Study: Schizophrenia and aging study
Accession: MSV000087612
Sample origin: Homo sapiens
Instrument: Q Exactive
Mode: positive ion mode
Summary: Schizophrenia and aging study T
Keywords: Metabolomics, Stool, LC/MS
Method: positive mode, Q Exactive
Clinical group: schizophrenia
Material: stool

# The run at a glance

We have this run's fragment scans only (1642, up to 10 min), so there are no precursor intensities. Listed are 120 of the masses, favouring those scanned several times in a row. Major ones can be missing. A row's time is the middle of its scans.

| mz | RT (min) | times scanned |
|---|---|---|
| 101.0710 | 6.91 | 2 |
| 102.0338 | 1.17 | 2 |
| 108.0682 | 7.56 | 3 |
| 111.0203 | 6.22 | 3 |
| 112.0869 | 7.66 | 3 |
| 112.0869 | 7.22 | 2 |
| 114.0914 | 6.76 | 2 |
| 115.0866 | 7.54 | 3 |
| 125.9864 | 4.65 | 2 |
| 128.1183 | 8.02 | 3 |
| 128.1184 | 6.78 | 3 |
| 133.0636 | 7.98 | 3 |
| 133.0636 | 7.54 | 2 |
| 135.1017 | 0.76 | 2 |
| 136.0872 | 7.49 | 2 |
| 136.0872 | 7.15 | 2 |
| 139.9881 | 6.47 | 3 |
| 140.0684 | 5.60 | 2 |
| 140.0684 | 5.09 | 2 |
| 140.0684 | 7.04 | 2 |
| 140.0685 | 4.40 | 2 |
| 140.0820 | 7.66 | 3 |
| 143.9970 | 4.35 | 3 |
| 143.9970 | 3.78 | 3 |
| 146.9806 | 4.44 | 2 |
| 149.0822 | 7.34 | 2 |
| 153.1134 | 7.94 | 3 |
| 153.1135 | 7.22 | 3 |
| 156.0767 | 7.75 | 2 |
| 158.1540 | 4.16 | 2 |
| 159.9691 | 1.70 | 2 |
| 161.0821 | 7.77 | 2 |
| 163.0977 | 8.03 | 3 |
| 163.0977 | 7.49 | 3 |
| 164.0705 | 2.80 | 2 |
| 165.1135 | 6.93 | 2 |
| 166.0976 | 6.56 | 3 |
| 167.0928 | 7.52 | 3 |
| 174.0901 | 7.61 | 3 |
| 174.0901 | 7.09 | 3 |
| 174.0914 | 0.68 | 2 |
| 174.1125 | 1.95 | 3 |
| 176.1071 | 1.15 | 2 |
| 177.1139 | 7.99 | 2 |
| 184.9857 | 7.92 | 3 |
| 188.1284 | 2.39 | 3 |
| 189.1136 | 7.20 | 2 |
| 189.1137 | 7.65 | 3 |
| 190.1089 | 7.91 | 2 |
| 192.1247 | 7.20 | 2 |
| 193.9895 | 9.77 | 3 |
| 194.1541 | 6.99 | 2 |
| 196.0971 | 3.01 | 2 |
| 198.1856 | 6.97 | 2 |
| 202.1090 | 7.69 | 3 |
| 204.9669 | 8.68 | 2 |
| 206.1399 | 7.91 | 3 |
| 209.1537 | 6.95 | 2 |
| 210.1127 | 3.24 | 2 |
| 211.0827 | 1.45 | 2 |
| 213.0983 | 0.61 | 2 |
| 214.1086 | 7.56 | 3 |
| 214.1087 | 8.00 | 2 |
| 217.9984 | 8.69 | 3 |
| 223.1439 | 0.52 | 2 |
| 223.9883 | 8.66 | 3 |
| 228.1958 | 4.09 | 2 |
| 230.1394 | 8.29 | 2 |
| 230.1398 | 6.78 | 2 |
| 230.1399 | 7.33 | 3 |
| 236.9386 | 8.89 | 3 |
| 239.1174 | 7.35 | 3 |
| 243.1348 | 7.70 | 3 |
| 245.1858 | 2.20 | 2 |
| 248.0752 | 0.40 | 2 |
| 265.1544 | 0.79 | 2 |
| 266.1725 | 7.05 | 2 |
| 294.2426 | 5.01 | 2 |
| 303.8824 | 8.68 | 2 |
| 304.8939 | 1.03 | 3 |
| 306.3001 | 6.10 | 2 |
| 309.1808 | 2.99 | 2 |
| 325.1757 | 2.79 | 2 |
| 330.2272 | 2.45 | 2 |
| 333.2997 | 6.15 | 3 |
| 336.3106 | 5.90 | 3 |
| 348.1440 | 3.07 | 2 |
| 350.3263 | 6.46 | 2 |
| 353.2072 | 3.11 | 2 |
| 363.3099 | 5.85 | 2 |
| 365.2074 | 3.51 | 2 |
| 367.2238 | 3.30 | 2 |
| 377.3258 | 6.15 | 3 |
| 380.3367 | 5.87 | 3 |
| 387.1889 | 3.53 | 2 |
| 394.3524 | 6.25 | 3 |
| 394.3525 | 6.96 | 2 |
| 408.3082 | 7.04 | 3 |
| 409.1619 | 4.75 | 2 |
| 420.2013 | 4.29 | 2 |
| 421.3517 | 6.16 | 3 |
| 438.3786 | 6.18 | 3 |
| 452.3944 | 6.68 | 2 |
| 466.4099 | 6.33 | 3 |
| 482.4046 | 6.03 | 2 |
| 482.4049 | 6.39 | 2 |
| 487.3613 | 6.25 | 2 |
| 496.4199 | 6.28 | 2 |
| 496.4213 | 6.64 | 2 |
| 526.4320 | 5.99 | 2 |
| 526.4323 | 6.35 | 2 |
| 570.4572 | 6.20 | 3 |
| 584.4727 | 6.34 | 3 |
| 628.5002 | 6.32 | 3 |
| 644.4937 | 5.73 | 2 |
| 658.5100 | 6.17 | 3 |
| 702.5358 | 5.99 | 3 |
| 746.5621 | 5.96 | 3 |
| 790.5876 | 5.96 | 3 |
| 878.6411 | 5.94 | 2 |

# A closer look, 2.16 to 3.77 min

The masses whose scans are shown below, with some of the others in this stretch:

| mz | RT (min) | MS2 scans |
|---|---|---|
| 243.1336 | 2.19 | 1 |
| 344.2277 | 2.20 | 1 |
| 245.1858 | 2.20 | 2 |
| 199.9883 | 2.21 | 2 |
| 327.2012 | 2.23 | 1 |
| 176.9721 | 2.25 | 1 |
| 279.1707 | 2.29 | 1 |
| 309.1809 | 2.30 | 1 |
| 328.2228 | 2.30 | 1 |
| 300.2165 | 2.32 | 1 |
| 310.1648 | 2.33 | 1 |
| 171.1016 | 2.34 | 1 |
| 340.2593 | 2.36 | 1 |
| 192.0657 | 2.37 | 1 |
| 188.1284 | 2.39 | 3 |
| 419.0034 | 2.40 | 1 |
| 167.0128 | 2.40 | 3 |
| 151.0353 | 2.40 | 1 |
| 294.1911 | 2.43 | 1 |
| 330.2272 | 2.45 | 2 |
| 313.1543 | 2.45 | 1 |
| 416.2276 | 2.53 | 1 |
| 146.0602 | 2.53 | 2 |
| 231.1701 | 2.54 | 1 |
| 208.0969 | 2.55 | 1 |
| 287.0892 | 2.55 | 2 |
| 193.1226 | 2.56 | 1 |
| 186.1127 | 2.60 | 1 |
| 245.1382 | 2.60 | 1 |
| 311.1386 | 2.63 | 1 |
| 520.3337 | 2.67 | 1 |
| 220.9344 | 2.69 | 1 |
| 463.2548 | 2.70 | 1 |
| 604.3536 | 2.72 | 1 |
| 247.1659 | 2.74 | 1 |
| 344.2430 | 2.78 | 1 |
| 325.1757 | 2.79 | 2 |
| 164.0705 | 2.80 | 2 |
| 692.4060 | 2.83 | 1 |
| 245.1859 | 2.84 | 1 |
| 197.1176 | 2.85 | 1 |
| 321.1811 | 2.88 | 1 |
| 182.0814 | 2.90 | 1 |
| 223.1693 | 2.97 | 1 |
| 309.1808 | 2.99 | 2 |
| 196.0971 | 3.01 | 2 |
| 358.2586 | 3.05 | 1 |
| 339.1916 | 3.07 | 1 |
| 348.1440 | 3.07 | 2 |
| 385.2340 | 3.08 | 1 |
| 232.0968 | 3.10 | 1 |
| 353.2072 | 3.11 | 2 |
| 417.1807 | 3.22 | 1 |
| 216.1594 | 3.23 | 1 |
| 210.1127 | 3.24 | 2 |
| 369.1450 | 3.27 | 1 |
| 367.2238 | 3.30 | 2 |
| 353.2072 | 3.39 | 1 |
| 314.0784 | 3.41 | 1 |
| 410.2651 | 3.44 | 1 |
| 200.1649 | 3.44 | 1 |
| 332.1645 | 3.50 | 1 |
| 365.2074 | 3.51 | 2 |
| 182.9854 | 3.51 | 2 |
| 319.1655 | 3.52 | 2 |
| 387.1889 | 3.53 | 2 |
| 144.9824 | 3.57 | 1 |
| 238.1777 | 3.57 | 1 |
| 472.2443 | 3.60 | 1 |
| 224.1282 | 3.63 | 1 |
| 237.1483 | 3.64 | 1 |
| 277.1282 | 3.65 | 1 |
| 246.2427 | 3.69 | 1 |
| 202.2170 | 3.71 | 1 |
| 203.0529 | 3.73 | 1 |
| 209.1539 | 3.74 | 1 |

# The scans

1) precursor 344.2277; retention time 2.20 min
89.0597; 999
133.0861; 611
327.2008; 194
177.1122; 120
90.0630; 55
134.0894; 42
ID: [M+NH4]+ of C14H30O8: heptaethylene glycol, OCCOCCOCCOCCOCCOCCOCCO. (p = 0.96). Likely class: Organooxygen compounds.
Assigned peaks:
- 89.0597 = C4H9O2+ (piece *CCOCCO)
- 133.0861 = C6H13O3+ (piece *CCOCCOCCO)
- 177.1122 = C8H17O4+ (piece *CCOCCOCCOCCO)
- 327.2008 = C14H31O8+ (loss of NH3)
Candidates for C14H30O8 [M+NH4]+, with the chance of each:
- heptaethylene glycol, OCCOCCOCCOCCOCCOCCOCCO, p=96%
- none of these, p=4%

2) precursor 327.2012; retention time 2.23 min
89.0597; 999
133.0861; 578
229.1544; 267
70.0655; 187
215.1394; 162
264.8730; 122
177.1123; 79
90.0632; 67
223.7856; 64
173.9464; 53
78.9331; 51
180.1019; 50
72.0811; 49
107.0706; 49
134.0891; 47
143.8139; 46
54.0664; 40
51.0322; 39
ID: Elutes with scan 1, and together they fit one molecule, C14H30O8, as [M+NH4]+ there and [M+H]+ here. Without that clue: Low-mass fragments fit 133.0861 C6H13O3+, 89.0597 C4H9O2+, 70.0655 C4H8N+. No confident formula. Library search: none.

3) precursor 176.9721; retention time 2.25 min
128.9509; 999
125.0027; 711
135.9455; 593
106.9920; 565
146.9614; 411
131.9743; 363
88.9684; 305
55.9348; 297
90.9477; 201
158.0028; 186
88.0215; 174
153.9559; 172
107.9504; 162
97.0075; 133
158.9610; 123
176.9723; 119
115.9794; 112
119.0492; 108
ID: Likely inorganic or metal-containing ion. (p = 0.80)

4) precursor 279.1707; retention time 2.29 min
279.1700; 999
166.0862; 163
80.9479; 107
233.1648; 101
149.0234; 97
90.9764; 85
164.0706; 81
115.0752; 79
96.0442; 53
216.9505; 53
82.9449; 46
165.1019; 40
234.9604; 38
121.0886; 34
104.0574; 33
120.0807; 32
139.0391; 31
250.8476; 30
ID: Best ion formula, uncertain: C15H23N2O3+. (p = 0.68).
Assigned peaks:
- 96.0442 = C5H6NO+ (loss of C10H17NO2)
- 115.0752 = C6H11O2+ (loss of C9H12N2O)
- 120.0807 = C8H10N+ (loss of C7H13NO3)
- 121.0886 = C8H11N+•
- 139.0391 = C7H7O3+ (loss of C8H16N2)
- 149.0234 = C8H5O3+ (loss of C7H18N2)
- 164.0706 = C9H10NO2+ (loss of C6H13NO)
- 165.1019 = C9H13N2O+ (loss of C6H10O2)
- 166.0862 = C9H12NO2+ (loss of C6H11NO)
- 233.1648 = C14H21N2O+ (loss of CH2O2)
- 279.1700 = C15H23N2O3+ precursor

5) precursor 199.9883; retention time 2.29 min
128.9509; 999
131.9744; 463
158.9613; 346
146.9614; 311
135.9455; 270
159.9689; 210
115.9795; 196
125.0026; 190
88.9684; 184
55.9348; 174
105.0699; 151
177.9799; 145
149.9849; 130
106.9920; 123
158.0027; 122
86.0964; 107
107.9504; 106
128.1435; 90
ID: Likely inorganic or metal-containing ion. (p = 0.80)

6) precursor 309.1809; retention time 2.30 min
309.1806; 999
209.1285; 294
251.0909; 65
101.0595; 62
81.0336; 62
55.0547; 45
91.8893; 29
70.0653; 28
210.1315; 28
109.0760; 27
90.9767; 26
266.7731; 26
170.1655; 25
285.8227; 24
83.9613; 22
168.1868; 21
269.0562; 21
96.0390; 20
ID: Ion C16H25N2O4+, likely [M+H]+ of C16H24N2O4; structure open. (p = 0.79).
Assigned peaks:
- 55.0547 = C4H7+
- 70.0653 = C4H8N+
- 81.0336 = C5H5O+
- 101.0595 = C5H9O2+
- 109.0760 = C6H9N2+
- 209.1285 = C11H17N2O2+ (loss of C5H8O2)
- 309.1806 = C16H25N2O4+ precursor

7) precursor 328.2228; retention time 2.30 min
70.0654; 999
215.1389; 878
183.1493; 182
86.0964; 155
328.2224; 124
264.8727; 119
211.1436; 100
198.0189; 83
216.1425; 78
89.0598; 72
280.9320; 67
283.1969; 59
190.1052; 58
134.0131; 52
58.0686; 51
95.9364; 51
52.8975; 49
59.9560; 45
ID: Ion C16H30N3O4+, likely [M+H]+ of C16H29N3O4; structure open. (p = 0.95).
Assigned peaks:
- 70.0654 = C4H8N+
- 86.0964 = C5H12N+
- 183.1493 = C10H19N2O+ (loss of C6H11NO3)
- 211.1436 = C11H19N2O2+ (loss of C5H11NO2)
- 215.1389 = C10H19N2O3+ (loss of C6H11NO)
- 328.2224 = C16H30N3O4+ precursor
Candidates for C16H29N3O4 [M+H]+, with the chance of each:
- Ile-Pro-Val, CCC(C)C(N)C(=O)N1CCCC1C(=O)NC(C(=O)O)C(C)C, p=28%
- Leu-Pro-Val, CC(C)CC(N)C(=O)N1CCCC1C(=O)NC(C(=O)O)C(C)C, p=10%
- CCC(C)C(NC(=O)C1CCCN1C(=O)C(N)C(C)C)C(=O)O, p=3%
- none of these, p=59%

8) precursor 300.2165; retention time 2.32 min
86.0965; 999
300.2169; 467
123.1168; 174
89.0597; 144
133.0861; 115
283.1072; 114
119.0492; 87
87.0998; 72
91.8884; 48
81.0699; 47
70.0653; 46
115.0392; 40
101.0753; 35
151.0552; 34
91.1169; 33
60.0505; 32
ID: Ion C16H30NO4+, likely [M+H]+ of C16H29NO4; structure open. (p = 0.77).
Assigned peaks:
- 70.0653 = C4H8N+
- 81.0699 = C6H9+
- 86.0965 = C5H12N+
- 119.0492 = C8H7O+
- 123.1168 = C9H15+ (loss of C7H15NO4)
- 300.2169 = C16H30NO4+ precursor
Candidates for C16H29NO4 [M+H]+, with the chance of each:
- CCN1C(C)(C)CC(OC(=O)CCC(=O)OC)CC1(C)C, p=31%
- CCN1C(C)(C)CC(OC(=O)CCCC(=O)O)CC1(C)C (in silico), p=10%
- none of these, p=59%

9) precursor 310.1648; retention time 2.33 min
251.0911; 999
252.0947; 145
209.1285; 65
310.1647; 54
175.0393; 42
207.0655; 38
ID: Ion formula C16H24NO5+; adduct and structure open. This scan alone may not settle the call. (p = 0.97).
Assigned peaks:
- 251.0911 = C13H15O5+ (loss of C3H9N)
- 310.1647 = C16H24NO5+ precursor
Candidates for C16H24NO5 [M]+, with the chance of each:
- Sinapine, COc1cc(C=CC(=O)OCC[N+](C)(C)C)cc(OC)c1O, p=48%
- COc1cc(C=CC(=O)OCC[N+](C)(C)C)c(OC)cc1O, p=4%
- none of these, p=48%

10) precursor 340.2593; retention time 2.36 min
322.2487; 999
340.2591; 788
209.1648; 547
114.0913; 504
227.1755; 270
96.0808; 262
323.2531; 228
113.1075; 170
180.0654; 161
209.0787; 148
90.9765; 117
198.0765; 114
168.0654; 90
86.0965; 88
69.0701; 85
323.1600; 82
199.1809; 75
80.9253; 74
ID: Likely O=C1CCCCCNC(=O)CCCCCNC(=O)CCCCCN1 (C18H33N3O3, [M+H]+). (p = 0.70). Likely class: Lactams.
Assigned peaks:
- 69.0701 = C5H9+
- 86.0965 = C5H12N+
- 96.0808 = C6H10N+
- 113.1075 = C6H13N2+
- 114.0913 = C6H12NO+
- 168.0654 = C8H10NO3+ (loss of C10H24N2)
- 180.0654 = C9H10NO3+
- 199.1809 = C11H23N2O+ (loss of C7H11NO2)
- 209.1648 = C12H21N2O+ (loss of C6H13NO2)
- 227.1755 = C12H23N2O2+ (loss of C6H11NO)
- 322.2487 = C18H32N3O2+ (loss of H2O)
- 340.2591 = C18H34N3O3+ precursor
Candidates for C18H33N3O3 [M+H]+, with the chance of each:
- O=C1CCCCCNC(=O)CCCCCNC(=O)CCCCCN1, p=70%
- none of these, p=30%

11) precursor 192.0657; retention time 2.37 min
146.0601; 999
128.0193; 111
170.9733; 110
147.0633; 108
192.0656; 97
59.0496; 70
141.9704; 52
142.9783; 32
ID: Tentatively 5-hydroxyindole-3-acetic acid, O=C(O)Cc1c[nH]c2ccc(O)cc12 (C10H9NO3, [M+H]+). (p = 0.54).
Assigned peaks:
- 146.0601 = C9H8NO+ (loss of CH2O2)
- 192.0656 = C10H10NO3+ precursor
Candidates for C10H9NO3 [M+H]+, with the chance of each:
- 5-hydroxyindole-3-acetic acid, O=C(O)Cc1c[nH]c2ccc(O)cc12, p=54%
- (2-oxo-2,3-dihydro-1H-indol-3-yl)acetic acid, O=C(O)CC1C(O)=Nc2ccccc21, p=7%
- none of these, p=39%

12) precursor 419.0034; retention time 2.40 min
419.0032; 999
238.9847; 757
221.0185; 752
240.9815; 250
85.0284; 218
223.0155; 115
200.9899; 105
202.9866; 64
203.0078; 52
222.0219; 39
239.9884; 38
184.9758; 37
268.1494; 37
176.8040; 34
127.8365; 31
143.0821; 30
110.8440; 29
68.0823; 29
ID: [M+Na]+ of C12H19Cl3O8; probably Sucralose, OCC1OC(OC2(CCl)OC(CCl)C(O)C2O)C(O)C(O)C1Cl or a near isomer. (p = 0.88). Likely class: Organooxygen compounds.
Assigned peaks:
- 85.0284 = C4H5O2+
- 203.0078 = C6H9ClNaO4+
- 221.0185 = C6H11ClNaO5+ (loss of C6H8Cl2O3)
- 223.0155 = C11H8ClO3+
- 238.9847 = C6H10Cl2NaO4+ (loss of C6H9ClO4)
- 240.9815 = C11H7Cl2O2+
- 419.0032 = C12H19Cl3NaO8+ precursor

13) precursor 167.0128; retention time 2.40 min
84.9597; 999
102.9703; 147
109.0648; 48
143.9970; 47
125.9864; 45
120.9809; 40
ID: Likely inorganic or metal-containing ion. (p = 0.80)

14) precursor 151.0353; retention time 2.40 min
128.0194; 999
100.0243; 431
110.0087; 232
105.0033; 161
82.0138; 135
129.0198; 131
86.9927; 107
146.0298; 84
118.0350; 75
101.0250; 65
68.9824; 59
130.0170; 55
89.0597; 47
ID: Probably not a sample metabolite as such: magnesium adduct ion, MgC5H7N2O2+. (p = 0.79)

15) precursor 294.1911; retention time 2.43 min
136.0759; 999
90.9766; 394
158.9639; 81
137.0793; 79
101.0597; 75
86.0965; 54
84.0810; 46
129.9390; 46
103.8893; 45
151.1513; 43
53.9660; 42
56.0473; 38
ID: Best ion formula, uncertain: C13H28NO6+. Another ion of the same compound would help confirm this. (p = 0.84).
Assigned peaks:
- 84.0810 = C5H10N+
- 86.0965 = C5H12N+
- 101.0597 = C5H9O2+ (loss of C8H19NO4)
- 136.0759 = C8H10NO+

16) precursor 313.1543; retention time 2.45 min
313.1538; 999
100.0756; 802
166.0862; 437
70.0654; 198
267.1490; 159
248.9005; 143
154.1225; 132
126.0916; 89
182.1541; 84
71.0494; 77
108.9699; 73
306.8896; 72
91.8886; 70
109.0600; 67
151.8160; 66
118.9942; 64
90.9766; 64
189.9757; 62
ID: Ion C18H21N2O3+, likely [M+H]+ of C18H20N2O3; structure open. (p = 0.85).
Assigned peaks:
- 70.0654 = C4H8N+
- 71.0494 = C4H7O+
- 100.0756 = C5H10NO+
- 109.0600 = C2H9N2O3+
- 126.0916 = C7H12NO+ (loss of C11H9NO2)
- 154.1225 = C9H16NO+ (loss of C9H5NO2)
- 166.0862 = C9H12NO2+ (loss of C9H9NO)
- 267.1490 = C17H19N2O+ (loss of CH2O2)
- 313.1538 = C18H21N2O3+ precursor
Candidates for C18H20N2O3 [M+H]+, with the chance of each:
- 2-morpholin-4-yl-N-(4-phenoxyphenyl)acetamide, O=C(CN1CCOCC1)Nc1ccc(Oc2ccccc2)cc1, p=24%
- none of these, p=76%

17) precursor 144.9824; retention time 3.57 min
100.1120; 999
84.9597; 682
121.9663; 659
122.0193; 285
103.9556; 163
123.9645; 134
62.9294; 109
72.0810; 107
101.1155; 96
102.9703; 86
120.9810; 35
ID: Likely inorganic or metal-containing ion. (p = 0.80)

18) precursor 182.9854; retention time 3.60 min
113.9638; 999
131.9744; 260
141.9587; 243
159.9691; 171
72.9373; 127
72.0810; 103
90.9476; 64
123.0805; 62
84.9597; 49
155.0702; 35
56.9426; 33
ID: Likely inorganic or metal-containing ion. (p = 0.80)

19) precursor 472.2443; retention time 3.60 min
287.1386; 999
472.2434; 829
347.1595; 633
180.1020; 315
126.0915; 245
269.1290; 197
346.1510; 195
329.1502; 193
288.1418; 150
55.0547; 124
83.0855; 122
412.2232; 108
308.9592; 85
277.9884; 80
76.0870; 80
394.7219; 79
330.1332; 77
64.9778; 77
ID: Ion C25H34N3O6+, likely [M+H]+ of C25H33N3O6; structure open. (p = 0.87). Likely class: Tetrapyrroles and derivatives.
Assigned peaks:
- 55.0547 = C4H7+
- 83.0855 = C6H11+
- 126.0915 = C7H12NO+
- 180.1020 = C10H14NO2+
- 269.1290 = C16H17N2O2+
- 287.1386 = C16H19N2O3+ (loss of C9H15NO3)
- 329.1502 = C18H21N2O4+ (loss of C7H13NO2)
- 330.1332 = C18H20NO5+ (loss of C7H14N2O)
- 347.1595 = C18H23N2O5+ (loss of C7H11NO)
- 412.2232 = C23H30N3O4+ (loss of C2H4O2)
- 472.2434 = C25H34N3O6+ precursor

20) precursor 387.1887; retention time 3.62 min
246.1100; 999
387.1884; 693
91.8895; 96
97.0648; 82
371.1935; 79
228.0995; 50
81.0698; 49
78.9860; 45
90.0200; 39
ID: Best ion formula, uncertain: C19H28N2NaO5+. (p = 0.71).
Assigned peaks:
- 81.0698 = C6H9+
- 97.0648 = C6H9O+
- 228.0995 = C12H15NNaO2+ (loss of C7H13NO3)
- 246.1100 = C12H17NNaO3+ (loss of C7H11NO2)
- 387.1884 = C19H28N2NaO5+ precursor

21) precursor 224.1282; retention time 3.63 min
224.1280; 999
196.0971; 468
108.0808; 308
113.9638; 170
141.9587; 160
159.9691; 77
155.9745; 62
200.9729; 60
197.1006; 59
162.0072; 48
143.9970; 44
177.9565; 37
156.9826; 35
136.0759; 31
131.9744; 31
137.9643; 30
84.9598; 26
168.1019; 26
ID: Best ion formula, uncertain: C12H18NO3+. (p = 0.62).
Assigned peaks:
- 108.0808 = C7H10N+ (loss of C5H8O3)
- 136.0759 = C8H10NO+ (loss of C4H8O2)
- 168.1019 = C9H14NO2+ (loss of C3H4O)
- 196.0971 = C10H14NO3+ (loss of C2H4)
- 224.1280 = C12H18NO3+ precursor

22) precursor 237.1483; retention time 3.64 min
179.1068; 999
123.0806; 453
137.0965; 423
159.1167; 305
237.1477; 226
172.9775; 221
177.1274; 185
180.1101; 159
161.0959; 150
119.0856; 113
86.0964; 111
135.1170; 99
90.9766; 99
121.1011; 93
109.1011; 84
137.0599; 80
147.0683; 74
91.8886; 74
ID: Neutral losses: C2H4O2 to 177.1274. Low-mass fragments fit 159.1167 C12H15+, 137.0965 C9H13O+, 137.0599 C8H9O2+, 135.1170 C10H15+, 123.0806 C8H11O+, 121.1011 C9H13+, 119.0856 C9H11+, 109.1011 C8H13+, 86.0964 C5H12N+. No confident formula. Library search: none.

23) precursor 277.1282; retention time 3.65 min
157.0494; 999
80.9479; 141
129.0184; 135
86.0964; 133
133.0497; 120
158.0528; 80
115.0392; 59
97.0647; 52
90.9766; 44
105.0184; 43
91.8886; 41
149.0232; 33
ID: Low-mass fragments fit 133.0497 C5H9O4+, 129.0184 C5H5O4+, 115.0392 C5H7O3+, 97.0647 C6H9O+, 86.0964 C5H12N+. No confident formula. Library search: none.

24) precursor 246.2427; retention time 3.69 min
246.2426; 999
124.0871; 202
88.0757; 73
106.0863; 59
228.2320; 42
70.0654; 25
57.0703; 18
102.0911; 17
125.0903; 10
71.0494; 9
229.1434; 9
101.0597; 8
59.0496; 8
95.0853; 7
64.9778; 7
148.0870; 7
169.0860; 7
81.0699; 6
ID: Ion formula C14H32NO2+; adduct and structure open.

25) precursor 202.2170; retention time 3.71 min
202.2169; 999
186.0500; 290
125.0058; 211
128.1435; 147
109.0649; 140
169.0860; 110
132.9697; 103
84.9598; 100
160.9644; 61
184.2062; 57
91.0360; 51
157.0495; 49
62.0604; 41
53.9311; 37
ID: Best ion formula, uncertain: C12H28NO+.

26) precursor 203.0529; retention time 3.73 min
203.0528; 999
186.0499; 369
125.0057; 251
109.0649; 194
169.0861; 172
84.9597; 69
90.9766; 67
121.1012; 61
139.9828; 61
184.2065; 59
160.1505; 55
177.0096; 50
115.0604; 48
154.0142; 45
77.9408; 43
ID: Ion formula C12H11OS+; adduct and structure open. This scan alone may not settle the call.

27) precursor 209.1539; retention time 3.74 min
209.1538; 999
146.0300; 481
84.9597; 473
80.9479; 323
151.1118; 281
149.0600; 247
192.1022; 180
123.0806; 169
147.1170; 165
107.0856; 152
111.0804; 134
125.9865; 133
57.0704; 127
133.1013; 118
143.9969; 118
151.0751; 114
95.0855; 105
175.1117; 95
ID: Ion formula C13H21O2+; adduct and structure open. This scan alone may not settle the call.

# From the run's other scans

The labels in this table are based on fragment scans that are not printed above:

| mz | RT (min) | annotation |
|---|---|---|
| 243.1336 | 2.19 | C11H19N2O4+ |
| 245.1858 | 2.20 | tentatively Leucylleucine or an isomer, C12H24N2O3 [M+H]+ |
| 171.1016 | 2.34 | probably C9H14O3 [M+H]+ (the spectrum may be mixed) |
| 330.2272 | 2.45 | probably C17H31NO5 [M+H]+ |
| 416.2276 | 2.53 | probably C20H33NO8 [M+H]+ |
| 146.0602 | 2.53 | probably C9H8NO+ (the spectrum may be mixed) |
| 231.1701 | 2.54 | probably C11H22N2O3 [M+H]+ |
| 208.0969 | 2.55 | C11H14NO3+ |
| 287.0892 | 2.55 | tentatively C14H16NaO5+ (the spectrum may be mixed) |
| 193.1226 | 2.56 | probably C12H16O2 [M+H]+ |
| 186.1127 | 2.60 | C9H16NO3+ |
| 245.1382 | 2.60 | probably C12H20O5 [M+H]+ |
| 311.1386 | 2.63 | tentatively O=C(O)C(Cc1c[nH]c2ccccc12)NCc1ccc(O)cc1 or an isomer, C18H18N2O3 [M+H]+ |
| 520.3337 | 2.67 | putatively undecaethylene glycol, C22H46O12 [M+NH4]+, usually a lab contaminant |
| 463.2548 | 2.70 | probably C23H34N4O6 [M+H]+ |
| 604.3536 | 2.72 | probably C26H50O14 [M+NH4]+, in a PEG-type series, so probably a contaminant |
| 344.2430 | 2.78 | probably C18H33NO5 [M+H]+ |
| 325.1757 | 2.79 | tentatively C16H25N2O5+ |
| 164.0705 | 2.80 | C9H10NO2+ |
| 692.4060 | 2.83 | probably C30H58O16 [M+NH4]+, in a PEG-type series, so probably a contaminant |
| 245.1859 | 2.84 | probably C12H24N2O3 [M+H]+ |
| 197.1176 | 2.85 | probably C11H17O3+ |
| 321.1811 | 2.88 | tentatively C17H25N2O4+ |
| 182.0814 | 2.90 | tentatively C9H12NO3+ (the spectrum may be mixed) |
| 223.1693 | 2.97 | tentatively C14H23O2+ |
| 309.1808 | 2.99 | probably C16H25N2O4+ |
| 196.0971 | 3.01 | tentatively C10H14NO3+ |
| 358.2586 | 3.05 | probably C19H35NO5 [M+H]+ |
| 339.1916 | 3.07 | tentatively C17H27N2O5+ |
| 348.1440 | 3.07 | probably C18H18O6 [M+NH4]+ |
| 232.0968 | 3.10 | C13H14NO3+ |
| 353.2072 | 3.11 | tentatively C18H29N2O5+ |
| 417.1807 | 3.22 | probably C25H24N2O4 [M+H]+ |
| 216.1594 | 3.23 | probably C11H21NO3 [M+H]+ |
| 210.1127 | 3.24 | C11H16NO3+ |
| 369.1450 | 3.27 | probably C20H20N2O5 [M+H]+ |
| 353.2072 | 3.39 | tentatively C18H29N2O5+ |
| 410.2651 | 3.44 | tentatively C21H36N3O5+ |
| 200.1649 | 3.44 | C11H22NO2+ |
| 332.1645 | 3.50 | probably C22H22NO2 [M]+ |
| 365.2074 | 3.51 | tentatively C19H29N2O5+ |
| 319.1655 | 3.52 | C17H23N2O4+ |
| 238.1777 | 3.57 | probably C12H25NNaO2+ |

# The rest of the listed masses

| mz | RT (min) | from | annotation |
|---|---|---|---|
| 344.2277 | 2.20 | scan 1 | heptaethylene glycol, C14H30O8 [M+NH4]+, usually a lab contaminant |
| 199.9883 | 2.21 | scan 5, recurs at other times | probably an inorganic or metal-containing ion (perhaps background, or a peak's tail) |
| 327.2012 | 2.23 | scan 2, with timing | probably [M+H]+ of the molecule that gives 344.2277 (heptaethylene glycol), usually a lab contaminant |
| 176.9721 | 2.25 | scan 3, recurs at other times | probably an inorganic or metal-containing ion (perhaps background, or a peak's tail) |
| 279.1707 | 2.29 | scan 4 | tentatively C15H23N2O3+ |
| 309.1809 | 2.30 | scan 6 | probably C16H24N2O4 [M+H]+ |
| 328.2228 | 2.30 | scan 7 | probably C16H29N3O4 [M+H]+ |
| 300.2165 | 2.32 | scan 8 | probably C16H29NO4 [M+H]+ |
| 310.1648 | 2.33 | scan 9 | probably C16H24NO5+ |
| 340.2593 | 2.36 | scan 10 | likely O=C1CCCCCNC(=O)CCCCCNC(=O)CCCCCN1, C18H33N3O3 [M+H]+, usually a lab contaminant |
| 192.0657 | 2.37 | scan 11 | tentatively 5-hydroxyindole-3-acetic acid, C10H9NO3 [M+H]+ |
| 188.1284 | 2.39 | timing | probably [M+NH4]+ of the molecule that gives 171.1016 (C9H14O3) |
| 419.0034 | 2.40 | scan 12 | likely Sucralose or an isomer, C12H19Cl3O8 [M+Na]+ |
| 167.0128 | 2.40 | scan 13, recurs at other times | probably an inorganic or metal-containing ion (perhaps background, or a peak's tail) |
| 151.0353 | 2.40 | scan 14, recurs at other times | probably a magnesium adduct ion (perhaps background, or a peak's tail) |
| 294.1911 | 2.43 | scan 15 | tentatively C13H28NO6+ |
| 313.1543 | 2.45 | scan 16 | probably C18H20N2O3 [M+H]+ |
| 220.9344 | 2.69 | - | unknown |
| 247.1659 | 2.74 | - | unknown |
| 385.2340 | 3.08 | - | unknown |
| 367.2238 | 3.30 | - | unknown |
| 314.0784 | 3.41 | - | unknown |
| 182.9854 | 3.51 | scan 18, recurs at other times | probably an inorganic or metal-containing ion (perhaps background, or a peak's tail) |
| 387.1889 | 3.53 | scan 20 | tentatively C19H28N2NaO5+ |
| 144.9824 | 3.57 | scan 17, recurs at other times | probably an inorganic or metal-containing ion (perhaps background, or a peak's tail) |
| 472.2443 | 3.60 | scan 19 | probably C25H33N3O6 [M+H]+ |
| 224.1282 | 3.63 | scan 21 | tentatively C12H18NO3+ |
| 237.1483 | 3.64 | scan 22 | unknown |
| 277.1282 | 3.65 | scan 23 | unknown |
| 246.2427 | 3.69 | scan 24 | probably C14H32NO2+ |
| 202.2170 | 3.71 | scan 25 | tentatively C12H28NO+ |
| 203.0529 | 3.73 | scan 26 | probably C12H11OS+ |
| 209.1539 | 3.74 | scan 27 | probably C13H21O2+ |

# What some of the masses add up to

- At 2.20 min, 2 masses probably come from one molecule, heptaethylene glycol (C14H30O8), usually a lab contaminant: 344.2277 [M+NH4]+ and 327.2012 [M+H]+.
- At 2.34 min, 2 masses probably come from one molecule, C9H14O3: 171.1016 [M+H]+ and 188.1284 [M+NH4]+.